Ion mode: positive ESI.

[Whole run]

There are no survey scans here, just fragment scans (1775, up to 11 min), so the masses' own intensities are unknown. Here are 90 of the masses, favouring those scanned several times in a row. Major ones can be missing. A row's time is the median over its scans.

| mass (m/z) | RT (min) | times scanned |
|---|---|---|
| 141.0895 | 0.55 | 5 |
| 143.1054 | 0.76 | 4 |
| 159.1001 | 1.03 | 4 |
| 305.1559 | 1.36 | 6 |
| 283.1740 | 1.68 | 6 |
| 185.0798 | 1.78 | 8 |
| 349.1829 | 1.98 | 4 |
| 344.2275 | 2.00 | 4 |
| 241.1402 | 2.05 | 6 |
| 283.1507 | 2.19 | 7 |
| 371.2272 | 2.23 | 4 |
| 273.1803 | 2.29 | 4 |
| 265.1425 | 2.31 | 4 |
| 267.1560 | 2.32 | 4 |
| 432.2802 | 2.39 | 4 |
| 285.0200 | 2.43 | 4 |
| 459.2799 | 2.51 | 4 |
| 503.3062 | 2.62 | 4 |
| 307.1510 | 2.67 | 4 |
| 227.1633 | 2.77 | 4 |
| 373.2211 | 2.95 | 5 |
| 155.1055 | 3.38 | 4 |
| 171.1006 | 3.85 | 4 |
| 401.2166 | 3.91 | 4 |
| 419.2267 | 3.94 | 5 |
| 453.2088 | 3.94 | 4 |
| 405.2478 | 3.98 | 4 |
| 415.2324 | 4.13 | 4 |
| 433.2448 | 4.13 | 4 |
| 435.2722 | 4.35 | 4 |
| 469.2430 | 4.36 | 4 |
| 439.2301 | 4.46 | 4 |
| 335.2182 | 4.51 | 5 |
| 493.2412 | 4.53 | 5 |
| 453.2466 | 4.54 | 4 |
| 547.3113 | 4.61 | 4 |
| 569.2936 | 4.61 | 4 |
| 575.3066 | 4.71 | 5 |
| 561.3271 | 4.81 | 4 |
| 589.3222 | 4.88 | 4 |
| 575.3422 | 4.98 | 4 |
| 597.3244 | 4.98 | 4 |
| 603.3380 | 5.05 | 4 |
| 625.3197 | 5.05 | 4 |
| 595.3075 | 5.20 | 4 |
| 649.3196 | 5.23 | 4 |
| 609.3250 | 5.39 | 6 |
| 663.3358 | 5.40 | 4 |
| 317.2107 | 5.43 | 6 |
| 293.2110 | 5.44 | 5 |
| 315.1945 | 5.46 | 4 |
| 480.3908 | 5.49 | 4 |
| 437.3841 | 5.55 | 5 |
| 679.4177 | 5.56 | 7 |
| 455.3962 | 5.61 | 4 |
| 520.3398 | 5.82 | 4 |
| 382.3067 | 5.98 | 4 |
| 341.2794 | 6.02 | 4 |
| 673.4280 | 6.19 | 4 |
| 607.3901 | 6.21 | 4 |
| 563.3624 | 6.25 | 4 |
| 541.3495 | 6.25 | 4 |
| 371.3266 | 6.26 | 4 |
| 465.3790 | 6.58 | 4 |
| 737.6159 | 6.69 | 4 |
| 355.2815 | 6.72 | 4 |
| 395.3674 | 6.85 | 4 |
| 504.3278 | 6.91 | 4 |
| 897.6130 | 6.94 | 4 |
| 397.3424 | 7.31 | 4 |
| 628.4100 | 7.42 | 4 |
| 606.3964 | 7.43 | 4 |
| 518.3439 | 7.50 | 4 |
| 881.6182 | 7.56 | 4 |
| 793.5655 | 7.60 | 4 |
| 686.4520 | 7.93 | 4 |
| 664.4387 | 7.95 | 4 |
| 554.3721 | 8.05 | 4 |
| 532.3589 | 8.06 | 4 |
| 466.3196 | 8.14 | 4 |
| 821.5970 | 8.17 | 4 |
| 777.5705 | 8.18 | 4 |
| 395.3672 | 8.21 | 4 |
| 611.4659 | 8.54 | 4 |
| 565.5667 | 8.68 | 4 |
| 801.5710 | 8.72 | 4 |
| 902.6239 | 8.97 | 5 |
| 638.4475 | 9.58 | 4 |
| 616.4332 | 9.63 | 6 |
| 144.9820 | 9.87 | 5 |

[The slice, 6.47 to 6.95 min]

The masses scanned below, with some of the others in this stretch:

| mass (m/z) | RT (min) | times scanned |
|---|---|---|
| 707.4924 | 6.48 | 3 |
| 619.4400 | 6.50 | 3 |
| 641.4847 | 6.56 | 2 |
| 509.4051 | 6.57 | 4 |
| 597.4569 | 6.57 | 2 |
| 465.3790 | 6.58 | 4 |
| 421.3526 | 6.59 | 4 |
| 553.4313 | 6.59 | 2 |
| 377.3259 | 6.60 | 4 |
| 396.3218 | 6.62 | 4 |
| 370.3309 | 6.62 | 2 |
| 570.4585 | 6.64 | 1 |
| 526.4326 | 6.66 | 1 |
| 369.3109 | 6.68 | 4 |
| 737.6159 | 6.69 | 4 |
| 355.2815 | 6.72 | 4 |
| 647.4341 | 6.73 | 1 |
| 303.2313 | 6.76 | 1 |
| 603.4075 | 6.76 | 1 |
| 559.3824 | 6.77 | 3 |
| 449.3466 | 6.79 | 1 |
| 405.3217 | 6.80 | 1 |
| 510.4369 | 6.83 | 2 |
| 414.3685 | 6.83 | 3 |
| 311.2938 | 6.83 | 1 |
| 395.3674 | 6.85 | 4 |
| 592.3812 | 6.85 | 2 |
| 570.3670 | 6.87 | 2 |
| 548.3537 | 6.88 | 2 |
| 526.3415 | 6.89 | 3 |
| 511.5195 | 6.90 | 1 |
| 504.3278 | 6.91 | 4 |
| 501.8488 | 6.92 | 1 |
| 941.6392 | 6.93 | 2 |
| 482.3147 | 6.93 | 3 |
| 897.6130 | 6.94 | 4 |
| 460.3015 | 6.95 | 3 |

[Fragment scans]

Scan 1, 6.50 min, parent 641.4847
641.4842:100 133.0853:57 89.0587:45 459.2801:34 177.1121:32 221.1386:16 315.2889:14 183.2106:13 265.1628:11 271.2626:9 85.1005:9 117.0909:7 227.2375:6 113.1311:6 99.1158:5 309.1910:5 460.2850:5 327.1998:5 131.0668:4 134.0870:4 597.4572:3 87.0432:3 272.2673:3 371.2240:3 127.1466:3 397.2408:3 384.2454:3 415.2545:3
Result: Small ions: 133.0853 C6H13O3+, 117.0909 C6H13O2+, 99.1158 C7H15+, 89.0587 C4H9O2+, 87.0432 C4H7O2+, 85.1005 C6H13+. Possible markers: 133.0853 (polyethylene glycol unit), 89.0587 (polyethylene glycol unit).

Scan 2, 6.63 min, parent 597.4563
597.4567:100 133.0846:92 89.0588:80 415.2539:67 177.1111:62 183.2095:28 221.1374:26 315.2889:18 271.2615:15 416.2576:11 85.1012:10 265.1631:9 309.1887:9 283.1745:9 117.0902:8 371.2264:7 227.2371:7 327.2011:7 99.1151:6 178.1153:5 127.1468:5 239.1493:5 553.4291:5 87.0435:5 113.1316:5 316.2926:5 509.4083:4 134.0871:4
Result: C31H65O10+; most likely C31H64O10 as [M+H]+. No structure assigned. Likely class: Organooxygen compounds.
Fragment ions:
- m/z 597.4567 precursor
- m/z 553.4291 C29H61O9+
- m/z 371.2264 C16H35O9+
- m/z 327.2011 C14H31O8+
- m/z 315.2889 C19H39O3+
- m/z 309.1887 C14H29O7+
- m/z 283.1745 C12H27O7+
- m/z 271.2615 C17H35O2+
- m/z 265.1631 C12H25O6+
- m/z 221.1374 C10H21O5+
- m/z 183.2095 C13H27+
- m/z 133.0846 C6H13O3+
- m/z 127.1468 C9H19+
- m/z 117.0902 C6H13O2+
- m/z 113.1316 C8H17+
- m/z 89.0588 C4H9O2+
- m/z 87.0435 C4H7O2+
- m/z 85.1012 C6H13+
Ranked candidates for C31H64O10 [M+H]+:
- CCCCCCCCCCCCCOCCOCCOCCOCCOCCOCCOCCOCCOCCO (0.35)
- CCCCCCCCCCC(C)COCCOCCOCCOCCOCCOCCOCCOCCOCCO (0.04)
- CC(C)CCCCCCCCCCOCCOCCOCCOCCOCCOCCOCCOCCOCCO (0.04)
- CCCCCCCC(CCCCC)OCCOCCOCCOCCOCCOCCOCCOCCOCCO (0.03)
- not listed (0.54)

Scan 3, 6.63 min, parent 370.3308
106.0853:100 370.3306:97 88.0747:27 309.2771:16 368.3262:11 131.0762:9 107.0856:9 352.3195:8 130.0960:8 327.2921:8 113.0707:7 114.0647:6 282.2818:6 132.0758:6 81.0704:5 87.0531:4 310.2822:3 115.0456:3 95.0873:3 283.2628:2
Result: Tentatively the lipid FA 18:1 amide of diethanolamine (C22H43NO3, [M+H]+).
Fragment ions:
- m/z 370.3306 precursor
- m/z 352.3195 C22H42NO2+
- m/z 309.2771 C20H37O2+
- m/z 107.0856 C8H11+
- m/z 106.0853 C4H12NO2+
- m/z 88.0747 C4H10NO+
- m/z 81.0704 C6H9+

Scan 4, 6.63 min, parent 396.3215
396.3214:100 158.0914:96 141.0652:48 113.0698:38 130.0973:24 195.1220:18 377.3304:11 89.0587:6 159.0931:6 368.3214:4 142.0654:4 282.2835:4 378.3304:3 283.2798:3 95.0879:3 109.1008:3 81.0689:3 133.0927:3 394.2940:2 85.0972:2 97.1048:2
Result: Best ion formula, uncertain: C22H42N3O3+. Likely class: Carboxylic acids and derivatives.
Fragment ions:
- m/z 396.3214 precursor
- m/z 158.0914 C6H12N3O2+
- m/z 141.0652 C6H9N2O2+
- m/z 130.0973 C5H12N3O+
- m/z 113.0698 C5H9N2O+

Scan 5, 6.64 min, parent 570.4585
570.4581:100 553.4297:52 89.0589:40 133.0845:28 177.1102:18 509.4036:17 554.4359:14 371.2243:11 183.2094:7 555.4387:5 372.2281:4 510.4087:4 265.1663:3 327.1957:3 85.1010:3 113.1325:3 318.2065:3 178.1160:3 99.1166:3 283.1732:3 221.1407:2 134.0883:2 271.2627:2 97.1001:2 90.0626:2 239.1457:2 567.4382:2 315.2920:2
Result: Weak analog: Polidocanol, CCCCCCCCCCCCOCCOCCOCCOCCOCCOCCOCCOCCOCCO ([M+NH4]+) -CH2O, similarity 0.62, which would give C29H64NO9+. Neutral losses: NH3 to 553.4297. Small ions: 113.1325 C8H17+, 99.1166 C7H15+, 89.0589 C4H9O2+, 85.1010 C6H13+. Possible markers: 89.0589 (polyethylene glycol unit).

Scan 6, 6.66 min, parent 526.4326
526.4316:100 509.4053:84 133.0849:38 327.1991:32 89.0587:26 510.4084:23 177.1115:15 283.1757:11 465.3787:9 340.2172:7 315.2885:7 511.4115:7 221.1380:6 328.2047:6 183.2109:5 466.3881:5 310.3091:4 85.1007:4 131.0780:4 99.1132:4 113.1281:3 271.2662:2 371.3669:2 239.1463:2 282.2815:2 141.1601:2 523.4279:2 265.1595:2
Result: Best ion formula, uncertain: C27H60NO8+. This ion alone may not settle the call.

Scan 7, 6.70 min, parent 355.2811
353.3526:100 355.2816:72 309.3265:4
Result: Composition C19H40NaO4+; not identified further. This ion alone may not settle the call.

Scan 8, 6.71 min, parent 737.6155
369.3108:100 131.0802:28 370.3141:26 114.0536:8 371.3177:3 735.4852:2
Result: Best ion formula, uncertain: C42H81N4O6+.
Fragment ions:
- m/z 369.3108 C21H41N2O3+
- m/z 131.0802 C5H11N2O2+
- m/z 114.0536 C5H8NO2+

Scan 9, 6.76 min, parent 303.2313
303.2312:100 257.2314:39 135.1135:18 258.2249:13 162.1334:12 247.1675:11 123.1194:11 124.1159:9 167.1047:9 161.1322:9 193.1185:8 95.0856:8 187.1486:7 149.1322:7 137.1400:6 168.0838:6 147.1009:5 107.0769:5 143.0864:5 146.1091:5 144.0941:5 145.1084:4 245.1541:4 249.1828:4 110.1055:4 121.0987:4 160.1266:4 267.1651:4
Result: Best ion formula, uncertain: C20H31O2+.

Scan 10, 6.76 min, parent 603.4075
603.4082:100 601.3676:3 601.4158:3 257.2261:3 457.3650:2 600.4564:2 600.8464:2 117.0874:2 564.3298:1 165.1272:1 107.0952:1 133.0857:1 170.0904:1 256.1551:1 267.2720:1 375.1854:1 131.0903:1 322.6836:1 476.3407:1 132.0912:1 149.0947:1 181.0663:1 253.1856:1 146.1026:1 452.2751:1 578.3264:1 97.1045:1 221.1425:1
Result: Best ion formula, uncertain: C30H60NaO10+. This ion alone may not settle the call.

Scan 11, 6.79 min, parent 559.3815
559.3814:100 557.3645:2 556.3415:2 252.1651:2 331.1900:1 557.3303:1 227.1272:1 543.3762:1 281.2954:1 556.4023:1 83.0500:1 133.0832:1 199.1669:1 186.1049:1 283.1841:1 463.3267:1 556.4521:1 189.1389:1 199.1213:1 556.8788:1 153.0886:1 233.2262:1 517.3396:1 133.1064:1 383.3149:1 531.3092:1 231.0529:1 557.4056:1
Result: Best ion formula, uncertain: C28H56NaO9+. This scan alone may not settle the call.

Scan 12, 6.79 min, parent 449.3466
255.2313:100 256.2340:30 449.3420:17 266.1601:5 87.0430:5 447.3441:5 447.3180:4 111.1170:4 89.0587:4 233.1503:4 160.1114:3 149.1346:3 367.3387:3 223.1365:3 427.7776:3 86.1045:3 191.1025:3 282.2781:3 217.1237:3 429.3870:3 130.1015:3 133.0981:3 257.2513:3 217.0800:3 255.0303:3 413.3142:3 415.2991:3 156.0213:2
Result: Best ion formula, uncertain: C24H49O7+.
Fragment ions:
- m/z 449.3420 precursor
- m/z 255.2313 C16H31O2+
- m/z 111.1170 C8H15+
- m/z 87.0430 C4H7O2+

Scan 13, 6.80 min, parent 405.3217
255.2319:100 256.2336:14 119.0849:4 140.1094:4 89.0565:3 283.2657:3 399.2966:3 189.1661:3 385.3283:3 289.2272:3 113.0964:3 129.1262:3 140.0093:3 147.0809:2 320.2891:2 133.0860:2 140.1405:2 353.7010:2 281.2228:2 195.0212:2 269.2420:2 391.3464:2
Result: Best ion formula, uncertain: C22H45O6+. This scan alone may not settle the call.

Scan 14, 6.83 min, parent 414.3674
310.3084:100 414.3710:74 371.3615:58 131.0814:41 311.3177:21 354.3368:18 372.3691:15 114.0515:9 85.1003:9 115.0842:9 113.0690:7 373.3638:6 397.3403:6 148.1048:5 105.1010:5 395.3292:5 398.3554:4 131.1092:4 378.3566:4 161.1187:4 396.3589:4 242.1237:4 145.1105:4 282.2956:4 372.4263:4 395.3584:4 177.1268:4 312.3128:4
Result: Ranked ion formulas (unconfirmed): C23H48N3O3+, score 0.79. If right, neutral C23H47N3O3, [M+H]+. Assuming C23H48N3O3+: peaks explained: 397.3403 C23H45N2O3+, 371.3615 C22H47N2O2+, 310.3084 C20H40NO+, 131.0814 C5H11N2O2+, 105.1010 C4H13N2O+, 85.1003 C6H13+.

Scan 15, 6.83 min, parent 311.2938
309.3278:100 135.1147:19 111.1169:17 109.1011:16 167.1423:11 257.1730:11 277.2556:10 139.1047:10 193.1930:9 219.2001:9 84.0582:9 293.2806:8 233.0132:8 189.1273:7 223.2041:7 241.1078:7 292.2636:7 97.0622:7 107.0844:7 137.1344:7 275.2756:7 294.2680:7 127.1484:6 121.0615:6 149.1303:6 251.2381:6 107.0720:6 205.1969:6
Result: Best ion formula, uncertain: C20H39O2+.

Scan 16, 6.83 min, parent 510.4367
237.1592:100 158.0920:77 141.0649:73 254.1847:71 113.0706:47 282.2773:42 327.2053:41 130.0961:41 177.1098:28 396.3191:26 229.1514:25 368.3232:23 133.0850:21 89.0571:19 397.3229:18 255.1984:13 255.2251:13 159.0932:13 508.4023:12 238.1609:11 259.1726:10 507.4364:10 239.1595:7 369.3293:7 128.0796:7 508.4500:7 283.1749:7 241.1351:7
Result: Small ions: 141.0649 C6H9N2O2+, 130.0961 C5H12N3O+, 113.0706 C5H9N2O+.

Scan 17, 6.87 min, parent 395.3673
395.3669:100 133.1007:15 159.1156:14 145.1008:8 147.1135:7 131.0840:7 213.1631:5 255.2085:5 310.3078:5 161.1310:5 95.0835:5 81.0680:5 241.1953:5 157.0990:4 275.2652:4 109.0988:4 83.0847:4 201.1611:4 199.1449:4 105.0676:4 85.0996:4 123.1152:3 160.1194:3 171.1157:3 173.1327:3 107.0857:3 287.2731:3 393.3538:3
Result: Composition C29H47+; not identified further. This scan alone may not settle the call.
Fragment ions:
- m/z 395.3669 precursor
- m/z 287.2731 C21H35+
- m/z 255.2085 C19H27+
- m/z 213.1631 C16H21+
- m/z 171.1157 C13H15+
- m/z 161.1310 C12H17+
- m/z 159.1156 C12H15+
- m/z 145.1008 C11H13+
- m/z 133.1007 C10H13+
- m/z 131.0840 C10H11+
- m/z 107.0857 C8H11+
- m/z 83.0847 C6H11+

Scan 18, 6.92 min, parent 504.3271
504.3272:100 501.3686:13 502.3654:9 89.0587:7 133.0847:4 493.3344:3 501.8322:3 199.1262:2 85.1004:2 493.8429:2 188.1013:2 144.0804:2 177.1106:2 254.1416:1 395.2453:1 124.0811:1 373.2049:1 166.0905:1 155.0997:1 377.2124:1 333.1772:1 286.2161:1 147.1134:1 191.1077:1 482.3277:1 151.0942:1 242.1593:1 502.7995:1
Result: Small ions: 144.0804 C10H10N+, 89.0587 C4H9O2+, 85.1004 C6H13+. Possible markers: 89.0587 (polyethylene glycol unit).

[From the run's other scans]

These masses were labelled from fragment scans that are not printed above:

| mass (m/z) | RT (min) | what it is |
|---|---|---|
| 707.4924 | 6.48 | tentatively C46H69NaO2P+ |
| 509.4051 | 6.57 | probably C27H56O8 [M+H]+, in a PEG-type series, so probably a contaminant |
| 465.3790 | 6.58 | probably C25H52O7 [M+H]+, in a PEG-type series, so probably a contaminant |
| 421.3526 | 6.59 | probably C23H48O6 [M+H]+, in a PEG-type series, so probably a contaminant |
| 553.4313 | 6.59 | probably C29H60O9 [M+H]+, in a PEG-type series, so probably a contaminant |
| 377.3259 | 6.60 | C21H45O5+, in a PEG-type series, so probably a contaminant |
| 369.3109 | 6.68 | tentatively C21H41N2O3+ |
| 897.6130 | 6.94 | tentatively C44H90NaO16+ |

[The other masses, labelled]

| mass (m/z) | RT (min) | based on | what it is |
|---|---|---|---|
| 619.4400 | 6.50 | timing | probably [M+Na]+ of the molecule that gives 597.4569 (C31H64O10), in a PEG-type series, so probably a contaminant |
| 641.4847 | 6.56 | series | likely a PEG-type polymer or detergent, one of a series 44.026 Da apart in neutral mass |
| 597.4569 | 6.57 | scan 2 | probably C31H64O10 [M+H]+, in a PEG-type series, so probably a contaminant |
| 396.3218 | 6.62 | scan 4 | tentatively C22H42N3O3+ |
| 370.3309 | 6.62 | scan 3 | tentatively FA 18:1 amide of diethanolamine, C22H43NO3 [M+H]+, usually a lab contaminant |
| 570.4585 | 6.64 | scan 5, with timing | probably [M+NH4]+ of the molecule that gives 553.4313 (C29H60O9), in a PEG-type series, so probably a contaminant |
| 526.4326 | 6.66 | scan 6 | tentatively C27H60NO8+ |
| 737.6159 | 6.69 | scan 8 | tentatively C42H81N4O6+ |
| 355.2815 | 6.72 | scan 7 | probably C19H40NaO4+ |
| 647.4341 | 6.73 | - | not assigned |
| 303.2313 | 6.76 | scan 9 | tentatively C20H31O2+ |
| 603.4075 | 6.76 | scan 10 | tentatively C30H60NaO10+ |
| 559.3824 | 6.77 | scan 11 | tentatively C28H56NaO9+ |
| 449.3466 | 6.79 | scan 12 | tentatively C24H49O7+ |
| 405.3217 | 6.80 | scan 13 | tentatively C22H45O6+ |
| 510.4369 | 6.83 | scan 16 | not assigned |
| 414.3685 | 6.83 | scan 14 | not assigned |
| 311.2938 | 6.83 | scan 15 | tentatively C20H39O2+ |
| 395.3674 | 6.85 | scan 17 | probably C29H47+ |
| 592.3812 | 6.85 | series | likely a PEG-type polymer or detergent, one of a series 44.026 Da apart in neutral mass |
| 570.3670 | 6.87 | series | likely a PEG-type polymer or detergent, one of a series 44.026 Da apart in neutral mass |
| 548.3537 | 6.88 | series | likely a PEG-type polymer or detergent, one of a series 44.026 Da apart in neutral mass |
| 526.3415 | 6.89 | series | likely a PEG-type polymer or detergent, one of a series 44.026 Da apart in neutral mass |
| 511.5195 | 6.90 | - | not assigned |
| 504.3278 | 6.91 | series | likely a PEG-type polymer or detergent, one of a series 44.026 Da apart in neutral mass |
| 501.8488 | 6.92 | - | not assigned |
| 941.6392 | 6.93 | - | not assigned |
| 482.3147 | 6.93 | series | likely a PEG-type polymer or detergent, one of a series 44.026 Da apart in neutral mass |
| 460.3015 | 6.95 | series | likely a PEG-type polymer or detergent, one of a series 44.026 Da apart in neutral mass |

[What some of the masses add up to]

- At 6.57 min, 2 masses probably come from one molecule, C31H64O10, in a PEG-type series, so probably a contaminant: 597.4569 [M+H]+ and 619.4400 [M+Na]+.
- At 6.59 min, 2 masses probably come from one molecule, C29H60O9, in a PEG-type series, so probably a contaminant: 553.4313 [M+H]+ and 570.4585 [M+NH4]+.